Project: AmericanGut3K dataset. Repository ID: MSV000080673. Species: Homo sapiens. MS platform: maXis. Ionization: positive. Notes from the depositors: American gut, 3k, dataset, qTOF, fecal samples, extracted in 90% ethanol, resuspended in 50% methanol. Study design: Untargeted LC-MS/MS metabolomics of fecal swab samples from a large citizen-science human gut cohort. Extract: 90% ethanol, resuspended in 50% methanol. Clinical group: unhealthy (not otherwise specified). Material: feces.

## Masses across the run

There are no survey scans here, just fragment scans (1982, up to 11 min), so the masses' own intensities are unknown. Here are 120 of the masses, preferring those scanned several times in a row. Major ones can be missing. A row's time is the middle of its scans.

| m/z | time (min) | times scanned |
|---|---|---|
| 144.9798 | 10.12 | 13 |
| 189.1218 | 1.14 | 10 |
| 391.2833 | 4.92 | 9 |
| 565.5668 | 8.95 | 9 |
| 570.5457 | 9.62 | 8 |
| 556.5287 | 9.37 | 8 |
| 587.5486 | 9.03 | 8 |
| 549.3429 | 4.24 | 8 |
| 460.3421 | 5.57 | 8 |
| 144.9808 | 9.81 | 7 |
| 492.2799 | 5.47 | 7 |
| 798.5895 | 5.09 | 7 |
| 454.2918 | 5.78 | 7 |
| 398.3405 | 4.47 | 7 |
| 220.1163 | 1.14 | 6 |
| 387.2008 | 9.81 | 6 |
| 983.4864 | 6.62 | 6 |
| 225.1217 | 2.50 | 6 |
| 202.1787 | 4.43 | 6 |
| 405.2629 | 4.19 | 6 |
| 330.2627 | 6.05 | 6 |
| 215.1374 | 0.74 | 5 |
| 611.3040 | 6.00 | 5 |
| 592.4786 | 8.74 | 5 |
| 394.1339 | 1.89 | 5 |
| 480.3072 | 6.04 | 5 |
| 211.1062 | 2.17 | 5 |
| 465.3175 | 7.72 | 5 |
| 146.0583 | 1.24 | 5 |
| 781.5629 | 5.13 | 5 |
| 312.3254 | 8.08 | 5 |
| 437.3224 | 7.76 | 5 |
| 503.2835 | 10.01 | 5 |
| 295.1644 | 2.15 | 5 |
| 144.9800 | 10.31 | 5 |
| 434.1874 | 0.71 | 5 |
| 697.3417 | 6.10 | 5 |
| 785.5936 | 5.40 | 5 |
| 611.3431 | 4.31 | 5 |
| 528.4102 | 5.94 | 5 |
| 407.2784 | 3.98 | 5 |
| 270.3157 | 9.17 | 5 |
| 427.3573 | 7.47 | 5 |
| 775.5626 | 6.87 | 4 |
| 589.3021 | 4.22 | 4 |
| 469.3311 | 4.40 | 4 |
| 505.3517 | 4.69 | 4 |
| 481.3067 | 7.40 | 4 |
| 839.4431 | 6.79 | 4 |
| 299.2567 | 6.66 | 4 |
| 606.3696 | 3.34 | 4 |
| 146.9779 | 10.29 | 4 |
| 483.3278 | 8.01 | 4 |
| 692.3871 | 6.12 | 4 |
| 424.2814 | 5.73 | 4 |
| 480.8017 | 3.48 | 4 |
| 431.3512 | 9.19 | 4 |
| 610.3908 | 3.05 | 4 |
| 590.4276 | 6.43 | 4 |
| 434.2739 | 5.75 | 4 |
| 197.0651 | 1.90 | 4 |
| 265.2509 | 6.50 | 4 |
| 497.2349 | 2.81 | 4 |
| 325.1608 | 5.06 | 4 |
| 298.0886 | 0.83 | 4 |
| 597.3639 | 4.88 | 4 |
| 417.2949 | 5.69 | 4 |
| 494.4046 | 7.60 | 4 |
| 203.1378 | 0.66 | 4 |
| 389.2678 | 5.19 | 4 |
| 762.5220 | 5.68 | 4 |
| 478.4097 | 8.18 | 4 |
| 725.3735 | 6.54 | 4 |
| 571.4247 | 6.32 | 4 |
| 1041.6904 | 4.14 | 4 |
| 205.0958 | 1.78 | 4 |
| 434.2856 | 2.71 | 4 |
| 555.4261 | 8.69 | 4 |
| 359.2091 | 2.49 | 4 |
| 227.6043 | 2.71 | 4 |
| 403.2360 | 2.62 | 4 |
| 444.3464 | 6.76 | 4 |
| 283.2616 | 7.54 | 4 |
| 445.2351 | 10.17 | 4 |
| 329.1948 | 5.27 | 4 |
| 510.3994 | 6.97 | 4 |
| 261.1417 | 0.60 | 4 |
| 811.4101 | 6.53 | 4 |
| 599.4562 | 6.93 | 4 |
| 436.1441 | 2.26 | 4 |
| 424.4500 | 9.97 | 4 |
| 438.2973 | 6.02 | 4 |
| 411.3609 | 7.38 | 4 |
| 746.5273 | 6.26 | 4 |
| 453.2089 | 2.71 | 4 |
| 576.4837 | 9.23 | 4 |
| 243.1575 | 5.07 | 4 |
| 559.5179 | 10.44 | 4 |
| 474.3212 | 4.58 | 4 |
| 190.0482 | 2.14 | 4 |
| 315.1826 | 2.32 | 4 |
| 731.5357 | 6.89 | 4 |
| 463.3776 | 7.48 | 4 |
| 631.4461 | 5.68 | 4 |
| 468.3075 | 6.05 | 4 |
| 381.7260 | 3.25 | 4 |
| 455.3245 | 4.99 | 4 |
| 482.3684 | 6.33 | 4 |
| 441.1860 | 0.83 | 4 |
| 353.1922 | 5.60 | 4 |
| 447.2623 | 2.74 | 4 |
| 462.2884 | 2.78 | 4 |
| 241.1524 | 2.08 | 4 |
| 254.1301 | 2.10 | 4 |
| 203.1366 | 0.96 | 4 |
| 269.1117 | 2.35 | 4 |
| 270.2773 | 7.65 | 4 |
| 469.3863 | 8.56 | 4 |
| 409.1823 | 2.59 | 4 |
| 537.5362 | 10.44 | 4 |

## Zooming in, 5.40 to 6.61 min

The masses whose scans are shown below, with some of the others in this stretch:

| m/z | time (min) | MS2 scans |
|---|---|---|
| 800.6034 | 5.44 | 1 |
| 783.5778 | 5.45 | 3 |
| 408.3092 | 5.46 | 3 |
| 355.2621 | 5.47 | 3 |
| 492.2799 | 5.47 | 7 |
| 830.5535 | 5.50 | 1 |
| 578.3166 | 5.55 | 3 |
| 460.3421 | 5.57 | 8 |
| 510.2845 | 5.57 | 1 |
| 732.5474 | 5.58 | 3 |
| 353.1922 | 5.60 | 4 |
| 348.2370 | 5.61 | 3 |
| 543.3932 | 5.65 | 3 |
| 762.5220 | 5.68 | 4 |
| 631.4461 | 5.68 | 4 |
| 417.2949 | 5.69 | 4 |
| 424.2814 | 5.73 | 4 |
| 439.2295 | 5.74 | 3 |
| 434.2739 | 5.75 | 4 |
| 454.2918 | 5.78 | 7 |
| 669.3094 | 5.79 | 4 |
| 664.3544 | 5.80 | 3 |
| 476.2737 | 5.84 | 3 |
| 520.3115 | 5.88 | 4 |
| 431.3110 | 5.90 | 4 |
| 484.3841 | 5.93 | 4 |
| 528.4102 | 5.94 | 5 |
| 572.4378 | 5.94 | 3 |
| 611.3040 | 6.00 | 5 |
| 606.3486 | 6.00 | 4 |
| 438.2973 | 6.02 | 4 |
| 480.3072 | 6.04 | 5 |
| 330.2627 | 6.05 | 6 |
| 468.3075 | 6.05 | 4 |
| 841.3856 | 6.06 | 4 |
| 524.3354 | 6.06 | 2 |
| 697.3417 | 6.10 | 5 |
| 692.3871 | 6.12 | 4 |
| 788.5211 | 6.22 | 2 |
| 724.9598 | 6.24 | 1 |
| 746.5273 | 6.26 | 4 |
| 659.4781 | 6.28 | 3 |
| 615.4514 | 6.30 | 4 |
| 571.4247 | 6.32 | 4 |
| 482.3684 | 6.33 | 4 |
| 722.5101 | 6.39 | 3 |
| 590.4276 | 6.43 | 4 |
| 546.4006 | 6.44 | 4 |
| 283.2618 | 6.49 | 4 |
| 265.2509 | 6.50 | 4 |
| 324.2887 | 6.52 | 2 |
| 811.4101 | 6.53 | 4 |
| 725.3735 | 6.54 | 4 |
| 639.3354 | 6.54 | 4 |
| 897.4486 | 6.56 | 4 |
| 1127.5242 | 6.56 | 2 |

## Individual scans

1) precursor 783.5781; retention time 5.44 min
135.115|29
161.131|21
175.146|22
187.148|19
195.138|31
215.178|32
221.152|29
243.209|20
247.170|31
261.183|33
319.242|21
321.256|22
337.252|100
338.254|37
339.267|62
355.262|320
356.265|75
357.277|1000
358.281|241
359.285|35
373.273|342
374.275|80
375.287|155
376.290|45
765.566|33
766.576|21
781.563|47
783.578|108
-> [M+H]+ of C48H78O8; a weak lead is CC(CCC(=O)O)C1CCC2C3C(O)CC4CC(OC(=O)CCC(C)C5CCC6C7C(O)CC8CC(O)CCC8(C)C7CC(O)C56C)CCC4(C)C3CCC12C or something close to it.
Assigned peaks: 337.252 C24H33O+; 339.267 C24H35O+; 355.262 C24H35O2+; 357.277 C24H37O2+; 373.273 C24H37O3+; 375.287 C24H39O3+; 783.578 C48H79O8+ (precursor)
Chance of each structure for C48H78O8 [M+H]+: CC(CCC(=O)O)C1CCC2C3C(O)CC4CC(OC(=O)CCC(C)C5CCC6C7C(O)CC8CC(O)CCC8(C)C7CC(O)C56C)CCC4(C)C3CCC12C (0.38); CC(CCC(=O)OC1CCC2(C)C(C1)CC(O)C1C2CC(O)C2(C)C(C(C)CCC(=O)O)CCC12)C1CCC2C3CCC4CC(O)CCC4(C)C3CC(O)C12C (0.10); CC(CCC(=O)OC1CCC2(C)C(C1)CC(O)C1C2CC(O)C2(C)C(C(C)CCC(=O)O)CCC12)C1CCC2C3C(O)CC4CC(O)CCC4(C)C3CCC12C (0.07); something else (0.45)

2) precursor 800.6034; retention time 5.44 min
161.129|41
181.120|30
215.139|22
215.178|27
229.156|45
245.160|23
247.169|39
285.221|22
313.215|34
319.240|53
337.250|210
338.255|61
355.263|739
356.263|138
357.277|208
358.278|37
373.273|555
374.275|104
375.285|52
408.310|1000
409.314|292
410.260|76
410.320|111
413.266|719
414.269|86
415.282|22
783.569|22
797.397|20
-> Appears at about the same time as scan 1, and together they fit one molecule, C48H78O8, as [M+H]+ there and [M+NH4]+ here. That would make the ion C48H82NO8+.
Assigned peaks: 319.240 C24H31+; 337.250 C24H33O+; 355.263 C24H35O2+; 357.277 C24H37O2+; 373.273 C24H37O3+; 408.310 C24H42NO4+; 413.266 C26H37O4+

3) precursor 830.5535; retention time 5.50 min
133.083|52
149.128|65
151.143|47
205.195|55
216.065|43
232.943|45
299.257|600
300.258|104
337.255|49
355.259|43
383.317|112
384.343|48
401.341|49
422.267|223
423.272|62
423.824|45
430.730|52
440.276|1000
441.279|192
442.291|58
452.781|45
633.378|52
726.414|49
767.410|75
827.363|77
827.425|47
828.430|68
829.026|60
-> Tentative composition C44H81NO11P+.
Assigned peaks: 205.195 C15H25+; 216.065 C12H10NO3+; 299.257 C18H35O3+; 355.259 C17H40O5P+; 383.317 C23H43O4+; 401.341 C27H45O2+; 442.291 C20H45NO7P+; 633.378 C32H58O10P+

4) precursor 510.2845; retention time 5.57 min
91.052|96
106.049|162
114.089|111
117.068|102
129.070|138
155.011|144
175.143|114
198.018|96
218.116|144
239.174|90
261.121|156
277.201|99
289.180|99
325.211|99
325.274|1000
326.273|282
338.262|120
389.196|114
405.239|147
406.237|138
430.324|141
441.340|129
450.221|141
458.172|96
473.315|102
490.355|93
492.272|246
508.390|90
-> Tentatively the lipid LPS 17:1 (C23H44NO9P, [M+H]+).
Assigned peaks: 106.049 C3H8NO3+; 129.070 C10H9+; 155.011 C3H8O5P+; 218.116 C13H16NO2+; 277.201 C14H29O5+; 325.274 C20H37O3+; 389.196 C18H32NO6P+•; 405.239 C20H38O6P+; 406.237 C19H37NO6P+; 450.221 C20H37NO8P+; 492.272 C23H43NO8P+

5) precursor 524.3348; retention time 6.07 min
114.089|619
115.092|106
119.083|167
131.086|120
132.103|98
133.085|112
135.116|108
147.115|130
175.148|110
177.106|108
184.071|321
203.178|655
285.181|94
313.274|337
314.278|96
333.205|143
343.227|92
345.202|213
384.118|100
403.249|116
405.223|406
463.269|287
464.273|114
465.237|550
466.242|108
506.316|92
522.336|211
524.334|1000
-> Tentative composition C25H51NO8P+.

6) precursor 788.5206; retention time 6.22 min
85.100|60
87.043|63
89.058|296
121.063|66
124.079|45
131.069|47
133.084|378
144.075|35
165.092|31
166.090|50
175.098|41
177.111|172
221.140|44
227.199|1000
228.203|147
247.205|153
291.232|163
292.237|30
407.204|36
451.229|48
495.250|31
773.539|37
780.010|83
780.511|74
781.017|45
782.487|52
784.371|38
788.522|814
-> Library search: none. No formula scored well. Small ions: 87.043 C4H7O2+, 85.100 C6H13+.

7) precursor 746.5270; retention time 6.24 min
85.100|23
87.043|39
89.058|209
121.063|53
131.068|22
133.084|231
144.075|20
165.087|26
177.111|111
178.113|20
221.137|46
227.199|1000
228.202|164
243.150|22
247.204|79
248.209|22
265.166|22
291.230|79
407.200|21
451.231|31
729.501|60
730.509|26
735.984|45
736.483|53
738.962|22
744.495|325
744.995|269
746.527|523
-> Ion C36H76NO14+, likely [M+NH4]+ of C36H72O14; structure open.

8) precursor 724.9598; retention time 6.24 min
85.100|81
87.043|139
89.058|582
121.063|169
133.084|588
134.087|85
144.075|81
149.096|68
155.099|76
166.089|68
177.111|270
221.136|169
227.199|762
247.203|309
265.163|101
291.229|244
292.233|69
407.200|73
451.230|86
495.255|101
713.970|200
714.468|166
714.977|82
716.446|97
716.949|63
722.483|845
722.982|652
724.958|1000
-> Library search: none. No formula scored well.

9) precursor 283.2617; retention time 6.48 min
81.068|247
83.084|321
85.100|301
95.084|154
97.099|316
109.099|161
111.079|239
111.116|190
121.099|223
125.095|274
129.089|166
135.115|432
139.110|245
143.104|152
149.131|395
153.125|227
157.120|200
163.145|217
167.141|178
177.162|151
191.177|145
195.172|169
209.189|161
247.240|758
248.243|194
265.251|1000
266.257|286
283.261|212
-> Ion formula C18H35O2+; adduct and structure open. This scan alone may not settle the call. Some main peaks are unassigned, so the spectrum may be mixed.

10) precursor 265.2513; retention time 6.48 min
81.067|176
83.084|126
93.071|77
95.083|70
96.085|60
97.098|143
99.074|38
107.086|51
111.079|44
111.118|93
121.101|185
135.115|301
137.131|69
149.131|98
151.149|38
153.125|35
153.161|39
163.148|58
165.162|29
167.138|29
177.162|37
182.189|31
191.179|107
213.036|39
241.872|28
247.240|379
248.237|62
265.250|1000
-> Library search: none. No formula scored well. Mass differences fit H2O to 247.240. Small ions: 163.148 C12H19+, 149.131 C11H17+, 121.101 C9H13+, 107.086 C8H11+.

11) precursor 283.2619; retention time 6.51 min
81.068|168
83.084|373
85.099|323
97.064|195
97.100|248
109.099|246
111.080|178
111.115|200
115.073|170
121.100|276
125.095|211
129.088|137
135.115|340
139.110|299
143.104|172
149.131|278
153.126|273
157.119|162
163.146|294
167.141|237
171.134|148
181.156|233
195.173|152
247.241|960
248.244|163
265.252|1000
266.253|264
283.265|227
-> Ion formula C18H35O2+; adduct and structure open. This scan alone may not settle the call.

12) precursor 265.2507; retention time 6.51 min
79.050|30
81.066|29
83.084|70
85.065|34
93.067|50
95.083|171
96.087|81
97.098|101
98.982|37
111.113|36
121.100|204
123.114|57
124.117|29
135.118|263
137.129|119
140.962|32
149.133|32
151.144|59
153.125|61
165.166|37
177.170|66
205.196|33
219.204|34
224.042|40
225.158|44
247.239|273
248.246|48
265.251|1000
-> Ion formula C18H33O+; adduct and structure open. This scan alone may not settle the call.

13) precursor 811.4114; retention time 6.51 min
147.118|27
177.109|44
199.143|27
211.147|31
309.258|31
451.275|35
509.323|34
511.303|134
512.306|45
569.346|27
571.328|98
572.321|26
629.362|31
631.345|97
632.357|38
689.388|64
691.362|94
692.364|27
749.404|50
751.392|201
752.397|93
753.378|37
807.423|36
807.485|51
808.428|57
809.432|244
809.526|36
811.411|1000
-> Tentative composition C39H64NaO16+. This scan alone may not settle the call.
Assigned peaks: 211.147 C16H19+; 309.258 C23H33+; 509.323 C30H46NaO5+; 511.303 C29H44NaO6+; 569.346 C32H50NaO7+; 571.328 C26H51O13+; 572.321 C29H48O11+•; 629.362 C34H54NaO9+; 631.345 C33H52NaO10+; 691.362 C35H56NaO12+; 749.404 C38H62NaO13+; 751.392 C39H59O14+; 811.411 C39H64NaO16+ (precursor)

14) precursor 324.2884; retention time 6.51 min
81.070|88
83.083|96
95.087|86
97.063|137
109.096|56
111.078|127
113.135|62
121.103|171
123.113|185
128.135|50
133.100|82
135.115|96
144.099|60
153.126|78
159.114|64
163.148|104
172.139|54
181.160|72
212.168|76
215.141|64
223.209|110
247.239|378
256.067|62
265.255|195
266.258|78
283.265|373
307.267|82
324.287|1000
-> Ion formula C20H38NO2+; adduct and structure open. This scan alone may not settle the call.

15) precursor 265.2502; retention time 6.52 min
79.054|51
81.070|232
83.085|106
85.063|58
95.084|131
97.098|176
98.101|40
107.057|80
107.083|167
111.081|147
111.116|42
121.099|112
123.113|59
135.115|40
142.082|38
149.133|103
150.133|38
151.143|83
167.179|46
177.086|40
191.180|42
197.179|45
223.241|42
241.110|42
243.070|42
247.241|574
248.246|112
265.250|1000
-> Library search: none. No formula scored well. Small ions: 167.179 C12H23+, 111.116 C8H15+.

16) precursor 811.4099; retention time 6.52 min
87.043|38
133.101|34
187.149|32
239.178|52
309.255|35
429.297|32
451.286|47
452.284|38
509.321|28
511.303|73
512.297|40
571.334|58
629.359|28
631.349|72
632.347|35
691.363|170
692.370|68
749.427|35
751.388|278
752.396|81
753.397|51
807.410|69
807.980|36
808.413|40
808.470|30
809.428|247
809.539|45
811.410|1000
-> Tentative composition C39H64NaO16+. This scan alone may not settle the call.
Assigned peaks: 87.043 C4H7O2+; 133.101 C10H13+; 187.149 C14H19+; 451.286 C22H43O9+; 509.321 C30H46NaO5+; 511.303 C29H44NaO6+; 571.334 C26H51O13+; 631.349 C28H55O15+; 692.370 C35H57NaO12+•; 753.397 C37H62NaO14+; 811.410 C39H64NaO16+ (precursor)

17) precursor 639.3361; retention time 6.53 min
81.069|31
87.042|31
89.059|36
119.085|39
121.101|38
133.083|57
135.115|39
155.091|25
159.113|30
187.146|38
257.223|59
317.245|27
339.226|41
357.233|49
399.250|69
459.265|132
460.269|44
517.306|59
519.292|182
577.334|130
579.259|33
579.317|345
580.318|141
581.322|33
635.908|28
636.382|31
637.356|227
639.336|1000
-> Tentative composition C31H52NaO12+. This scan alone may not settle the call.
Assigned peaks: 81.069 C6H9+; 89.059 C4H9O2+; 119.085 C9H11+; 121.101 C9H13+; 399.250 C23H36NaO4+; 577.334 C30H50NaO9+; 579.317 C31H47O10+; 639.336 C31H52NaO12+ (precursor)

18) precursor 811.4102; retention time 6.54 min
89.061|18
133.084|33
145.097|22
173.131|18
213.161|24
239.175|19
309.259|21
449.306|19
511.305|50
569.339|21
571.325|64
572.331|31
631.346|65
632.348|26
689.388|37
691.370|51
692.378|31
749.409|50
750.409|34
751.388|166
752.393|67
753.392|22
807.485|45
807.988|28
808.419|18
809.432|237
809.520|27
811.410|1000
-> Tentative composition C39H64NaO16+. This scan alone may not settle the call.
Assigned peaks: 173.131 C13H17+; 511.305 C29H44NaO6+; 571.325 C31H48NaO8+; 631.346 C33H52NaO10+; 691.370 C37H55O12+; 692.378 C37H56O12+•; 749.409 C38H62NaO13+; 811.410 C39H64NaO16+ (precursor)

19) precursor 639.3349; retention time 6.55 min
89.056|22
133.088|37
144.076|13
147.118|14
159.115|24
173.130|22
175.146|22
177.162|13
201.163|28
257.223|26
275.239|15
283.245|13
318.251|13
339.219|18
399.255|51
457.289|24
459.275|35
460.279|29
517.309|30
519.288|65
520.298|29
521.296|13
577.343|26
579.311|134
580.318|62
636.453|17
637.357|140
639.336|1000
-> Tentative composition C31H52NaO12+. This scan alone may not settle the call.
Assigned peaks: 177.162 C13H21+; 201.163 C15H21+; 457.289 C26H42NaO5+; 460.279 C25H41NaO6+•; 519.288 C27H44NaO8+; 520.298 C27H45NaO8+•; 521.296 C25H45O11+; 579.311 C29H48NaO10+; 580.318 C29H49NaO10+•; 639.336 C31H52NaO12+ (precursor)

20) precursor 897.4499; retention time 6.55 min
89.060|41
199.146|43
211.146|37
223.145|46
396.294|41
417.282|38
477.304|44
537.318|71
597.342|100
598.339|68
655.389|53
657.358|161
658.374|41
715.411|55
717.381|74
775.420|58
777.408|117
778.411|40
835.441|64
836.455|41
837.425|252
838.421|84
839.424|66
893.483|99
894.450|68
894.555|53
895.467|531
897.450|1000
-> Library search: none. No formula scored well. Mass differences fit C2H4O2 to 837.425, C6H12O6 to 717.381. Small ions: 89.060 C4H9O2+.

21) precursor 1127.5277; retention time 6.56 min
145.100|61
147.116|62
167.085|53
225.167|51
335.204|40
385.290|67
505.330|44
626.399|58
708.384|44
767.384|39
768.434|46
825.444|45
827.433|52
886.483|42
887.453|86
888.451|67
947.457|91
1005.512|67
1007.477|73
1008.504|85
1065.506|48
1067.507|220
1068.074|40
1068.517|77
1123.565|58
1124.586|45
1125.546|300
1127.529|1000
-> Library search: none. No formula scored well. Mass differences fit C2H4O2 to 1067.507. Small ions: 147.116 C11H15+, 145.100 C11H13+.

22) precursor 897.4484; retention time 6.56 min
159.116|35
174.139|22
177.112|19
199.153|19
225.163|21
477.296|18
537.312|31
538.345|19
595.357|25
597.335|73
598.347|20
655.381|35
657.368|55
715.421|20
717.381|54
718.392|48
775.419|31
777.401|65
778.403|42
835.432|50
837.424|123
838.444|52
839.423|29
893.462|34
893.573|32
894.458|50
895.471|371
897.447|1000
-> Tentative composition C43H70NaO18+. This scan alone may not settle the call.

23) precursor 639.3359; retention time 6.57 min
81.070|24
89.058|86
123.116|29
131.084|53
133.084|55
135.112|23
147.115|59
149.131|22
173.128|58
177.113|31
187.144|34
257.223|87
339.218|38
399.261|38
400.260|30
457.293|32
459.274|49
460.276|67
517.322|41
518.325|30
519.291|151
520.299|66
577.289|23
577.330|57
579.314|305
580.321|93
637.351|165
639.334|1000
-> Tentative composition C31H52NaO12+. This scan alone may not settle the call.
Assigned peaks: 81.070 C6H9+; 123.116 C9H15+; 149.131 C11H17+; 177.113 C8H17O4+; 339.218 C19H31O5+; 459.274 C25H40NaO6+; 460.276 C25H41NaO6+•; 517.322 C23H49O12+; 577.330 C30H50NaO9+; 639.334 C31H52NaO12+ (precursor)

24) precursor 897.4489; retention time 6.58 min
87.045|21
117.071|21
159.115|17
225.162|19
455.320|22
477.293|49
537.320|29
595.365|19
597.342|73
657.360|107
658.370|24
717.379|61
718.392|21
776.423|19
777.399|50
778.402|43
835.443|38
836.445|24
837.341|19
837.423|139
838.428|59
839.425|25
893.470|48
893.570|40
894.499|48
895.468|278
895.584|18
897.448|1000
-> Tentative composition C43H70NaO18+. This scan alone may not settle the call.
Assigned peaks: 87.045 C4H7O2+; 455.320 C22H47O9+; 477.293 C29H42NaO4+; 537.320 C31H46NaO6+; 657.360 C35H54NaO10+; 717.379 C37H58NaO12+; 777.399 C39H62NaO14+; 835.443 C42H68NaO15+; 837.423 C41H66NaO16+; 897.448 C43H70NaO18+ (precursor)

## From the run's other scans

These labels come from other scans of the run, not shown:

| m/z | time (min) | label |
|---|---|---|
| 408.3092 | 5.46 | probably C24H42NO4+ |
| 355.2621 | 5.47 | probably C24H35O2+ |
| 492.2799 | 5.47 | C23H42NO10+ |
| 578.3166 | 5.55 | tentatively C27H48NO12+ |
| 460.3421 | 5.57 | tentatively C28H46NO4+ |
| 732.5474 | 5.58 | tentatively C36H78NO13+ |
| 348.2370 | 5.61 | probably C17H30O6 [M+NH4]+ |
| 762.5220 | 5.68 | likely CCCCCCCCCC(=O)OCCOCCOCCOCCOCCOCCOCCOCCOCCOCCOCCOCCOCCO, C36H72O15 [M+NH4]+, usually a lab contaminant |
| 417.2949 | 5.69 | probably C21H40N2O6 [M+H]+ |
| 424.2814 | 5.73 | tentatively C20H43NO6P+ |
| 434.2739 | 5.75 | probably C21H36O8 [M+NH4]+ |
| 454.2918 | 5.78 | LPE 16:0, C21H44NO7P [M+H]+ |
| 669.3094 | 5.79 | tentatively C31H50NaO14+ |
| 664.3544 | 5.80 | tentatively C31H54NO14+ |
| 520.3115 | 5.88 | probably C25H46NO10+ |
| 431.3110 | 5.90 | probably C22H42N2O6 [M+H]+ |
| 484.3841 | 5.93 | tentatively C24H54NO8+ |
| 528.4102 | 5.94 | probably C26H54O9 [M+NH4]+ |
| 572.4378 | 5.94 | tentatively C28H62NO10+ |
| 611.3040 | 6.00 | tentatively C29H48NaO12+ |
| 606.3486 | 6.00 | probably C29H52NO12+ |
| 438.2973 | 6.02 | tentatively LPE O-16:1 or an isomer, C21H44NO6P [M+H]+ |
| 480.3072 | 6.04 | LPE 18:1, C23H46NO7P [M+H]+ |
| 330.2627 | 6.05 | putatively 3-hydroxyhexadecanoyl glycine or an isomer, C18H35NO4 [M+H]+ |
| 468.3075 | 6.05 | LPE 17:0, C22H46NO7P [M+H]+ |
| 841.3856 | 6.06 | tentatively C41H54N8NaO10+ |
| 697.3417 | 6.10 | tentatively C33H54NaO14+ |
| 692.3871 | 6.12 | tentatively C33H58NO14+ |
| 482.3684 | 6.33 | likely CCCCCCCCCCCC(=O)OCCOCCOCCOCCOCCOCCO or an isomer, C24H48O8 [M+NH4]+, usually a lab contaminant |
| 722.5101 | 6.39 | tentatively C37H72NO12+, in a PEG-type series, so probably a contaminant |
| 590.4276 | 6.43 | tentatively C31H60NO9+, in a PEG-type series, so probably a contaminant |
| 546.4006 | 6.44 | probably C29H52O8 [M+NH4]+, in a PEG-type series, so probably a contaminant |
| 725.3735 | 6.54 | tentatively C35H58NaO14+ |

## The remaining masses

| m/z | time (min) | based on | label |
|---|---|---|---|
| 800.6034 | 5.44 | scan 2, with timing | probably [M+NH4]+ of the molecule that gives 783.5778 (C48H78O8) |
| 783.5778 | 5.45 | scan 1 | tentatively CC(CCC(=O)O)C1CCC2C3C(O)CC4CC(OC(=O)CCC(C)C5CCC6C7C(O)CC8CC(O)CCC8(C)C7CC(O)C56C)CCC4(C)C3CCC12C or an isomer, C48H78O8 [M+H]+ |
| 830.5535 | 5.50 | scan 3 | tentatively C44H81NO11P+ |
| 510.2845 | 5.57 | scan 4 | tentatively LPS 17:1, C23H44NO9P [M+H]+ |
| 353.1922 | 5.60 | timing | probably [M+Na]+ of the molecule that gives 348.2370 (C17H30O6) |
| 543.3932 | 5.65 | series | probably a PEG-type polymer or detergent, in a series 44.026 Da apart in neutral mass |
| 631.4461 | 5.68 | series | probably a PEG-type polymer or detergent, in a series 44.026 Da apart in neutral mass |
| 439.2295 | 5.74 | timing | probably [M+Na]+ of the molecule that gives 434.2739 (C21H36O8) |
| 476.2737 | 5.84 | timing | probably [M+Na]+ of the molecule that gives 454.2918 (LPE 16:0) |
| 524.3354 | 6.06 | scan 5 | tentatively C25H51NO8P+ |
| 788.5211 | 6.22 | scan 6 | no label |
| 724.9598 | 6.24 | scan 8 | no label |
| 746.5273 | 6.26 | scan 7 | probably C36H72O14 [M+NH4]+ |
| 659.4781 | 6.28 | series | probably a PEG-type polymer or detergent, in a series 44.026 Da apart in neutral mass |
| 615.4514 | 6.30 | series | probably a PEG-type polymer or detergent, in a series 44.026 Da apart in neutral mass |
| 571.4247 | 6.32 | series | probably a PEG-type polymer or detergent, in a series 44.026 Da apart in neutral mass |
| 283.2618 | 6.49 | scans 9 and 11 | probably C18H35O2+ (the spectrum may be mixed) |
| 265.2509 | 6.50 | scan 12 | probably C18H33O+ |
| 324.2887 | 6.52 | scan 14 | probably C20H38NO2+ |
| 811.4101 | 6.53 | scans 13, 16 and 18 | tentatively C39H64NaO16+ |
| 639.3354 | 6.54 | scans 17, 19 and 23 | tentatively C31H52NaO12+ |
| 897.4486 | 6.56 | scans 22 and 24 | tentatively C43H70NaO18+ |
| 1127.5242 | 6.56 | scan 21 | no label |

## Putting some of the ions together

- At 5.45 min, 2 masses probably come from one molecule, tentatively CC(CCC(=O)O)C1CCC2C3C(O)CC4CC(OC(=O)CCC(C)C5CCC6C7C(O)CC8CC(O)CCC8(C)C7CC(O)C56C)CCC4(C)C3CCC12C or an isomer (C48H78O8): 783.5778 [M+H]+ and 800.6034 [M+NH4]+.
- At 5.61 min, 2 masses probably come from one molecule, C17H30O6: 348.2370 [M+NH4]+ and 353.1922 [M+Na]+.
- At 5.75 min, 2 masses probably come from one molecule, C21H36O8: 434.2739 [M+NH4]+ and 439.2295 [M+Na]+.
- At 5.78 min, 2 masses probably come from one molecule, LPE 16:0 (C21H44NO7P): 454.2918 [M+H]+ and 476.2737 [M+Na]+.